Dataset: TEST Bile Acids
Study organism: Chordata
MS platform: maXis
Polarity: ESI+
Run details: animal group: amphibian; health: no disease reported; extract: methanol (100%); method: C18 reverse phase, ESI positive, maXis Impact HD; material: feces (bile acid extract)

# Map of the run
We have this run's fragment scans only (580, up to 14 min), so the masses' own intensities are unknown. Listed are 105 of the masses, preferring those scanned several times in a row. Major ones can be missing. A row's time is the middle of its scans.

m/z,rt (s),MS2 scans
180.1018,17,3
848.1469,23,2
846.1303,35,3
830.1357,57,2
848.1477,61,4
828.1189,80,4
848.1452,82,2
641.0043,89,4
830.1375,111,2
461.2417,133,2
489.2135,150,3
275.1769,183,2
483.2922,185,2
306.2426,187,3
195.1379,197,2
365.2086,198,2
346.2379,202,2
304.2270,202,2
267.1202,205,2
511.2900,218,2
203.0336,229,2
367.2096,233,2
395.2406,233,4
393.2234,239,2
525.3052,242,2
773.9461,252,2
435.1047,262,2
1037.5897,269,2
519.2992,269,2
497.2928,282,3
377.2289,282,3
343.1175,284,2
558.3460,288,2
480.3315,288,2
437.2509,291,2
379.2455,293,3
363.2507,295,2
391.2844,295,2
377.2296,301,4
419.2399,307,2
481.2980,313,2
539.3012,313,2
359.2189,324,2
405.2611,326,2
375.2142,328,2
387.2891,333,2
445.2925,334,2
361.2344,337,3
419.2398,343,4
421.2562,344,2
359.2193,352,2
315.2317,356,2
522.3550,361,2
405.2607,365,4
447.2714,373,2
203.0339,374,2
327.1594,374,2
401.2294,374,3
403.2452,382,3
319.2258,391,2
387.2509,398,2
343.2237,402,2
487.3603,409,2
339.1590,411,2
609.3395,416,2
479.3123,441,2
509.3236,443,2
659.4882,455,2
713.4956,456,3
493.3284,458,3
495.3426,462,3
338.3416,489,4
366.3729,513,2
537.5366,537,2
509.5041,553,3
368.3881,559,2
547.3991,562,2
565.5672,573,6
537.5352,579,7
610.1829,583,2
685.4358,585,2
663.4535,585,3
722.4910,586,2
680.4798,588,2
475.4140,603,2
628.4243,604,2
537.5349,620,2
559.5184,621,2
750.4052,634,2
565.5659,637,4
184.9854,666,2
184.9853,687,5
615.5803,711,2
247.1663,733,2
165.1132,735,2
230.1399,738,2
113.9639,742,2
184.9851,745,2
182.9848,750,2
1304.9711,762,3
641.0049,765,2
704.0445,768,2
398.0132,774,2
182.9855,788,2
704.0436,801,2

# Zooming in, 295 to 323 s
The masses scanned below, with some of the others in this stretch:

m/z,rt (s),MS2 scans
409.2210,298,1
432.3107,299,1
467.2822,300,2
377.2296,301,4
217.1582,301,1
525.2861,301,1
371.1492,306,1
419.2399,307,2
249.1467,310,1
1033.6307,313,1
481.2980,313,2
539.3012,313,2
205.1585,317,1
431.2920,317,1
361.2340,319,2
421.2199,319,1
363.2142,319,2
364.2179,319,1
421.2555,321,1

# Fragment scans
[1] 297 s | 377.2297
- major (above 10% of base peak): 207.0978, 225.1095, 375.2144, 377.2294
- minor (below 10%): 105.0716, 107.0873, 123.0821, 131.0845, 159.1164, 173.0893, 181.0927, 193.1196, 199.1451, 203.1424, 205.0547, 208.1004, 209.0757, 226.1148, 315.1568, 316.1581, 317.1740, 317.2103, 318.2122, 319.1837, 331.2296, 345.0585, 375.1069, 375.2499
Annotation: Tentative composition C20H34NaO5+. Confidence 0.80.
Peak formulas, by exact mass:
377.2294 C20H34NaO5+ precursor
317.2103 C20H29O3+
225.1095 C10H18NaO4+
203.1424 C14H19O+
193.1196 C10H18NaO2+
159.1164 C12H15+
131.0845 C10H11+

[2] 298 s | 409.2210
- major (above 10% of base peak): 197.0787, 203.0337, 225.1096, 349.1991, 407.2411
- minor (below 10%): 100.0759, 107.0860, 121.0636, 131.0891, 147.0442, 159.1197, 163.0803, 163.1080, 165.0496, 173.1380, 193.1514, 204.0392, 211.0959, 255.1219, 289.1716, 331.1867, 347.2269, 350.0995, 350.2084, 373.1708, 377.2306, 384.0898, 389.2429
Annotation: Precursor loses C2H4O2 to 349.1991. Fragments with one fitting formula: 163.1080 C6H15N2O3+.

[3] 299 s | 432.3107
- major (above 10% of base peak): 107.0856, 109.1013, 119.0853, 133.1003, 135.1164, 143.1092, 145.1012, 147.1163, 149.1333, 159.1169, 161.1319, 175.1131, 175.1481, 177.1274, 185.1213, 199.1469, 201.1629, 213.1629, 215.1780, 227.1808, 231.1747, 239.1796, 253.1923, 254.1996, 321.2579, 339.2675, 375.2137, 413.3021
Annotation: [M+H-H2O]+ of C26H43NO5; probably Glycoursodeoxycholic acid, CC(CCC(=O)NCC(=O)O)C1CCC2C3C(O)CC4CC(O)CCC4(C)C3CCC12C or a near isomer. Confidence 0.83.
Chance of each structure:
Glycoursodeoxycholic acid, CC(CCC(=O)NCC(=O)O)C1CCC2C3C(O)CC4CC(O)CCC4(C)C3CCC12C as [M+H-H2O]+ (0.18)
CC(CCC(=O)NCC(=O)O)C1CCC2C3CC=C4CC(O)CCC4(C)C3CCC12C as [M+H]+ (0.06)
Glycohyodeoxycholic acid, CC(CCC(=O)NCC(=O)O)C1CCC2C3CC(O)C4CC(O)CCC4(C)C3CCC12C as [M+H-H2O]+ (0.04)
something else (0.72)
Peak formulas, by exact mass:
339.2675 C24H35O+ (C2H7NO3 lost)
321.2579 C24H33+
239.1796 C18H23+
231.1747 C16H23O+
213.1629 C16H21+
201.1629 C15H21+
177.1274 C12H17O+
175.1481 C13H19+
161.1319 C12H17+
159.1169 C12H15+
149.1333 C11H17+
147.1163 C11H15+
145.1012 C11H13+
135.1164 C10H15+
133.1003 C10H13+
119.0853 C9H11+
109.1013 C8H13+
107.0856 C8H11+

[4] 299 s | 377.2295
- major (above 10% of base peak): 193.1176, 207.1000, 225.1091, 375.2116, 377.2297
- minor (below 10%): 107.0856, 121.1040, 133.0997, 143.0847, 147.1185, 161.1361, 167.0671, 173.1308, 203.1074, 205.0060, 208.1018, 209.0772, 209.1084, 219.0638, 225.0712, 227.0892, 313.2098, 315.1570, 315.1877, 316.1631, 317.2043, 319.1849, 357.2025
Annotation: Tentative composition C20H34NaO5+.

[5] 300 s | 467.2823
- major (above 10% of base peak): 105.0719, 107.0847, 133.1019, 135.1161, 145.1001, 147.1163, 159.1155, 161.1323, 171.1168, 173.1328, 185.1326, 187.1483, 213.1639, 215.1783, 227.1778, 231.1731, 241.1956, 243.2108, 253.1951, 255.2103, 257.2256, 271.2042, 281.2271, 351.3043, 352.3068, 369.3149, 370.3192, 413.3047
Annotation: Likely formula C26H46O7S ([M+H-2H2O]+, ion C26H43O5S+). Confidence 0.82.
Peak formulas, by exact mass:
369.3149 C26H41O+ (H2O4S lost)
281.2271 C21H29+
257.2256 C19H29+
255.2103 C19H27+
253.1951 C19H25+
243.2108 C18H27+
241.1956 C18H25+
215.1783 C16H23+
213.1639 C16H21+
187.1483 C14H19+
185.1326 C14H17+
173.1328 C13H17+
171.1168 C13H15+
161.1323 C12H17+
147.1163 C11H15+
135.1161 C10H15+
133.1019 C10H13+
107.0847 C8H11+

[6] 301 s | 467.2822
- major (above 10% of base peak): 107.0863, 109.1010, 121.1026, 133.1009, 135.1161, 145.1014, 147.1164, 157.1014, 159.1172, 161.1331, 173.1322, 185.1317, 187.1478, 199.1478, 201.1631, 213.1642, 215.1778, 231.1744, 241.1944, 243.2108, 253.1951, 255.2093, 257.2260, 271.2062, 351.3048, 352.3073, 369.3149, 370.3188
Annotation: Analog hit: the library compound | CC(CCC(CCO)OS(=O)(=O)O)C1CCC2C3C(O)CC4CC(O)CCC4(C)C3CC(O)C12C | [M+H-2H2O]+ | delta -15.9949 | -O. Ion formula C26H43O5S+. The scaffold is a hypothesis.
Peak formulas, by exact mass:
369.3149 C26H41O+ (H2O4S lost)
271.2062 C19H27O+
257.2260 C19H29+
253.1951 C19H25+
243.2108 C18H27+
241.1944 C18H25+
231.1744 C16H23O+
213.1642 C16H21+
201.1631 C15H21+
199.1478 C15H19+
187.1478 C14H19+
185.1317 C14H17+
173.1322 C13H17+
161.1331 C12H17+
159.1172 C12H15+
147.1164 C11H15+
145.1014 C11H13+
135.1161 C10H15+
133.1009 C10H13+
107.0863 C8H11+

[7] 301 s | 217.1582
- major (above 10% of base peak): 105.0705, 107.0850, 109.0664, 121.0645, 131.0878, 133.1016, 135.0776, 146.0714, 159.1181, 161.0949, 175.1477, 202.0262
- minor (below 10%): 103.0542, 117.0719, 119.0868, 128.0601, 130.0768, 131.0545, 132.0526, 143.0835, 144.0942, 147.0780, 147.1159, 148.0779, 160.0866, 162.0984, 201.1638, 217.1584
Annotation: Tentative composition C15H21O+.

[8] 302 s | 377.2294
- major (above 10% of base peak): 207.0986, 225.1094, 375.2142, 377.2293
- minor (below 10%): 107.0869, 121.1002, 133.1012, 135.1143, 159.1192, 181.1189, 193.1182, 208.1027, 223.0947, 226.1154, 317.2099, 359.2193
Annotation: Likely formula C20H34O5 ([M+Na]+, ion C20H34NaO5+). Confidence 0.93.
Peak formulas, by exact mass:
377.2293 C20H34NaO5+ precursor
359.2193 C20H32NaO4+ (H2O lost)
225.1094 C10H18NaO4+
207.0986 C10H16NaO3+
181.1189 C9H18NaO2+
121.1002 C9H13+

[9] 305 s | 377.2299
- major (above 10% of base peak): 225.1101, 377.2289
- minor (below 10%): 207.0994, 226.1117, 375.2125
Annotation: Likely formula C20H34O5 ([M+Na]+, ion C20H34NaO5+). Confidence 0.96. Likely class: Prenol lipids.
Peak formulas, by exact mass:
377.2289 C20H34NaO5+ precursor
225.1101 C10H18NaO4+
207.0994 C10H16NaO3+

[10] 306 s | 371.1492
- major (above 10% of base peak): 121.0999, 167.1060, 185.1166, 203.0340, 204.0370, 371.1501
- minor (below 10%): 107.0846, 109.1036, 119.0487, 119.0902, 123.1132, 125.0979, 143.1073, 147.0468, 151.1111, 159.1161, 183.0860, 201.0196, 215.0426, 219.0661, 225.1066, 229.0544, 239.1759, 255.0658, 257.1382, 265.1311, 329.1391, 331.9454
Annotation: Tentative composition C21H23O6+. Confidence 0.80.
Peak formulas, by exact mass:
371.1501 C21H23O6+ precursor
329.1391 C19H21O5+ (C2H2O lost)
255.0658 C15H11O4+
203.0340 C11H7O4+
185.1166 C10H17O3+
183.0860 C6H15O6+
167.1060 C10H15O2+
159.1161 C12H15+
151.1111 C10H15O+
143.1073 C8H15O2+
119.0487 C8H7O+
107.0846 C8H11+

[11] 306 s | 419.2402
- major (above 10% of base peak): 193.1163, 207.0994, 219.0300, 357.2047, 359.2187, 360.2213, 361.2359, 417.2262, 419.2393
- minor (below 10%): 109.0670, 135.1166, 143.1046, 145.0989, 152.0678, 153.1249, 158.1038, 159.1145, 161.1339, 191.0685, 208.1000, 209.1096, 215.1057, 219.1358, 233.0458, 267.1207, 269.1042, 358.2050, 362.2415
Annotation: Ion formula C22H36NaO6+; adduct and structure open. Confidence 0.91.
Peak formulas, by exact mass:
419.2393 C22H36NaO6+ precursor
361.2359 C22H33O4+
359.2187 C20H32NaO4+ (C2H4O2 lost)
267.1207 C12H20NaO5+
219.1358 C12H20NaO2+
215.1057 C14H15O2+
207.0994 C10H16NaO3+
191.0685 C9H12NaO3+
153.1249 C8H18NaO+
135.1166 C10H15+

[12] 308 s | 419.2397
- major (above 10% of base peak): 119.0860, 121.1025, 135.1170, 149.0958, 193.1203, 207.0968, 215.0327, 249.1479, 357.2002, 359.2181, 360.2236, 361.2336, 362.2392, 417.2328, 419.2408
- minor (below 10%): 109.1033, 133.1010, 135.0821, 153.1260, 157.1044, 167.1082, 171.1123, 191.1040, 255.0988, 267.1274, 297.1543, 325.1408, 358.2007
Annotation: Likely formula C22H36O6 ([M+Na]+, ion C22H36NaO6+). Confidence 0.91.
Peak formulas, by exact mass:
419.2408 C22H36NaO6+ precursor
361.2336 C20H34NaO4+ (C2H2O2 lost)
359.2181 C20H32NaO4+ (C2H4O2 lost)
249.1479 C15H21O3+
193.1203 C10H18NaO2+
191.1040 C10H16NaO2+
149.0958 C10H13O+
135.1170 C10H15+
133.1010 C10H13+
119.0860 C9H11+

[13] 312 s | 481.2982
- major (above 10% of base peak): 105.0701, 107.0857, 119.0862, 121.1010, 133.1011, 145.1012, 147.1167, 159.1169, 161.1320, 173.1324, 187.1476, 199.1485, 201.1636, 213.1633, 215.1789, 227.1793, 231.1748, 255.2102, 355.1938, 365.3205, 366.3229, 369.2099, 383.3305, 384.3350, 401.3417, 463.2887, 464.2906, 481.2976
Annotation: Ion formula C27H45O5S+; adduct and structure open. Confidence 0.97. Likely class: Steroids and steroid derivatives.
Peak formulas, by exact mass:
481.2976 C27H45O5S+ precursor
463.2887 C27H43O4S+ (H2O lost)
401.3417 C27H45O2+ (SO3 lost)
383.3305 C27H43O+ (H2O4S lost)
369.2099 C20H33O4S+
355.1938 C19H31O4S+
255.2102 C19H27+
231.1748 C16H23O+
227.1793 C17H23+
215.1789 C16H23+
213.1633 C16H21+
201.1636 C15H21+
199.1485 C15H19+
187.1476 C14H19+
173.1324 C13H17+
161.1320 C12H17+
159.1169 C12H15+
147.1167 C11H15+
145.1012 C11H13+
133.1011 C10H13+
121.1010 C9H13+
119.0862 C9H11+
107.0857 C8H11+
105.0701 C8H9+

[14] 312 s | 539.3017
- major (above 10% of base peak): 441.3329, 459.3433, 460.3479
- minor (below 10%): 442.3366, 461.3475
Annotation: Likely formula C27H48O7S ([M+Na]+, ion C27H48NaO7S+). Confidence 0.87.
Peak formulas, by exact mass:
459.3433 C27H48NaO4+ (SO3 lost)
441.3329 C27H46NaO3+ (H2O4S lost)

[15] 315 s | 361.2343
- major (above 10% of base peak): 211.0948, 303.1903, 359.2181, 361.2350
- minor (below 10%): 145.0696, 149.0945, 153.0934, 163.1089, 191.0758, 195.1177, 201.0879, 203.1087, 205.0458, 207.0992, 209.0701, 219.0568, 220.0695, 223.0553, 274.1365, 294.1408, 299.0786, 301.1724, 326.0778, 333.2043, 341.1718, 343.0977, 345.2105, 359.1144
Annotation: Tentative composition C20H34NaO4+.

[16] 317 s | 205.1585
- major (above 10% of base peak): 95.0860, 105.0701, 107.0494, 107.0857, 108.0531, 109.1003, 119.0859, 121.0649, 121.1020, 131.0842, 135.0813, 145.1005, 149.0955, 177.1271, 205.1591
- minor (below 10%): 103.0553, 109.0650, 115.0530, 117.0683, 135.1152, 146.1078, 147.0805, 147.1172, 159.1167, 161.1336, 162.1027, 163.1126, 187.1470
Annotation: Ion formula C14H21O+; adduct and structure open. Confidence 1.00.
Peak formulas, by exact mass:
205.1591 C14H21O+ precursor
187.1470 C14H19+ (H2O lost)
177.1271 C12H17O+ (C2H4 lost)
159.1167 C12H15+ (C2H6O lost)
149.0955 C10H13O+ (C4H8 lost)
147.1172 C11H15+ (C3H6O lost)
147.0805 C10H11O+ (C4H10 lost)
145.1005 C11H13+ (C3H8O lost)
135.0813 C9H11O+ (C5H10 lost)
121.1020 C9H13+ (C5H8O lost)
121.0649 C8H9O+ (C6H12 lost)
119.0859 C9H11+ (C5H10O lost)
109.1003 C8H13+ (C6H8O lost)
109.0650 C7H9O+ (C7H12 lost)
107.0857 C8H11+ (C6H10O lost)
107.0494 C7H7O+ (C7H14 lost)
105.0701 C8H9+
95.0860 C7H11+

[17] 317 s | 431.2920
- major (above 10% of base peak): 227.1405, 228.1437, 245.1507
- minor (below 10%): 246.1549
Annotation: Tentative composition C28H40NaO2+. Confidence 0.56.
Peak formulas, by exact mass:
245.1507 C14H22NaO2+
227.1405 C14H20NaO+

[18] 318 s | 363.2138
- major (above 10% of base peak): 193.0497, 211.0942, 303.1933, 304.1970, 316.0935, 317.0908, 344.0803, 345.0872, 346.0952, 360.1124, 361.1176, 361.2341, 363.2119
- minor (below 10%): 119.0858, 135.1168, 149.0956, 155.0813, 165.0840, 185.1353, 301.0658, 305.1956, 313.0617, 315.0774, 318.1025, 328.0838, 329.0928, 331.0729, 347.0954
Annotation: Precursor loses C2H4O2 to 303.1933. Fragments with one fitting formula: 155.0813 C7H11N2O2+, 149.0956 C10H13O+, 135.1168 C10H15+, 119.0858 C9H11+.

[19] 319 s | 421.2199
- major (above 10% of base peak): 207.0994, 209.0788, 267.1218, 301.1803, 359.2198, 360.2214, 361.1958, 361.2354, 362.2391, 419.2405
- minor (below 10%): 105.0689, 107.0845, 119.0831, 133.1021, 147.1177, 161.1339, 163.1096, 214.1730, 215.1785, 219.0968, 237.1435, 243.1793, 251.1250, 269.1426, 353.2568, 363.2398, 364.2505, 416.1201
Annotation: Tentative composition C21H34NaO7+. Confidence 0.77.
Peak formulas, by exact mass:
359.2198 C20H32NaO4+ (CH2O3 lost)
301.1803 C19H25O3+
267.1218 C14H19O5+
251.1250 C12H20NaO4+
215.1785 C16H23+
209.0788 C9H14NaO4+
207.0994 C10H16NaO3+
163.1096 C9H16NaO+
147.1177 C11H15+
107.0845 C8H11+
105.0689 C8H9+

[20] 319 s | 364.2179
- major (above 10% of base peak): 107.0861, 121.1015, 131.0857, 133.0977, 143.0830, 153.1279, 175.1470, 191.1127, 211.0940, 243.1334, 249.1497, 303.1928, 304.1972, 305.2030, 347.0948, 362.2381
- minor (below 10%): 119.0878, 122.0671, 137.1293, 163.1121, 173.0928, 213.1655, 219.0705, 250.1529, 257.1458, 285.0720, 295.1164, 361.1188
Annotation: Fragments with one fitting formula: 163.1121 C11H15O+, 131.0857 C10H11+, 121.1015 C9H13+.

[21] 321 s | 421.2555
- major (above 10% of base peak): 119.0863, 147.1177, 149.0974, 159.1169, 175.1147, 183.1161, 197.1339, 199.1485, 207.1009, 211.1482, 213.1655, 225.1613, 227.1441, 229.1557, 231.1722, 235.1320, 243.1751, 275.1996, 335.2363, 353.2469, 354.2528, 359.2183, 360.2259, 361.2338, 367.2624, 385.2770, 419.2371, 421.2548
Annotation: Tentative composition C22H38NaO6+.

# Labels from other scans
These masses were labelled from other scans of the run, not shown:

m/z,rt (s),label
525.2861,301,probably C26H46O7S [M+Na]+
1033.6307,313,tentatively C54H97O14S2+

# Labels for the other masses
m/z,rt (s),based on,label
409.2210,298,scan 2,no label
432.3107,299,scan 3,"likely Glycoursodeoxycholic acid or an isomer, C26H43NO5 [M+H-H2O]+"
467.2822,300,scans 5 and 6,probably C26H46O7S [M+H-2H2O]+
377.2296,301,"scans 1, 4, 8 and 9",probably C20H34O5 [M+Na]+
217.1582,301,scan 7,tentatively C15H21O+
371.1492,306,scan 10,tentatively C21H23O6+
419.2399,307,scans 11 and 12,probably C22H36O6 [M+Na]+
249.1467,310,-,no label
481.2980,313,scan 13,C27H45O5S+
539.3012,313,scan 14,probably C27H48O7S [M+Na]+
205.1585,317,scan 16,C14H21O+
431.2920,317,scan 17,tentatively C28H40NaO2+
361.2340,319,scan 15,tentatively C20H34NaO4+
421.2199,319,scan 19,tentatively C21H34NaO7+
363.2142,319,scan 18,no label
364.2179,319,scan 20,no label
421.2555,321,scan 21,tentatively C22H38NaO6+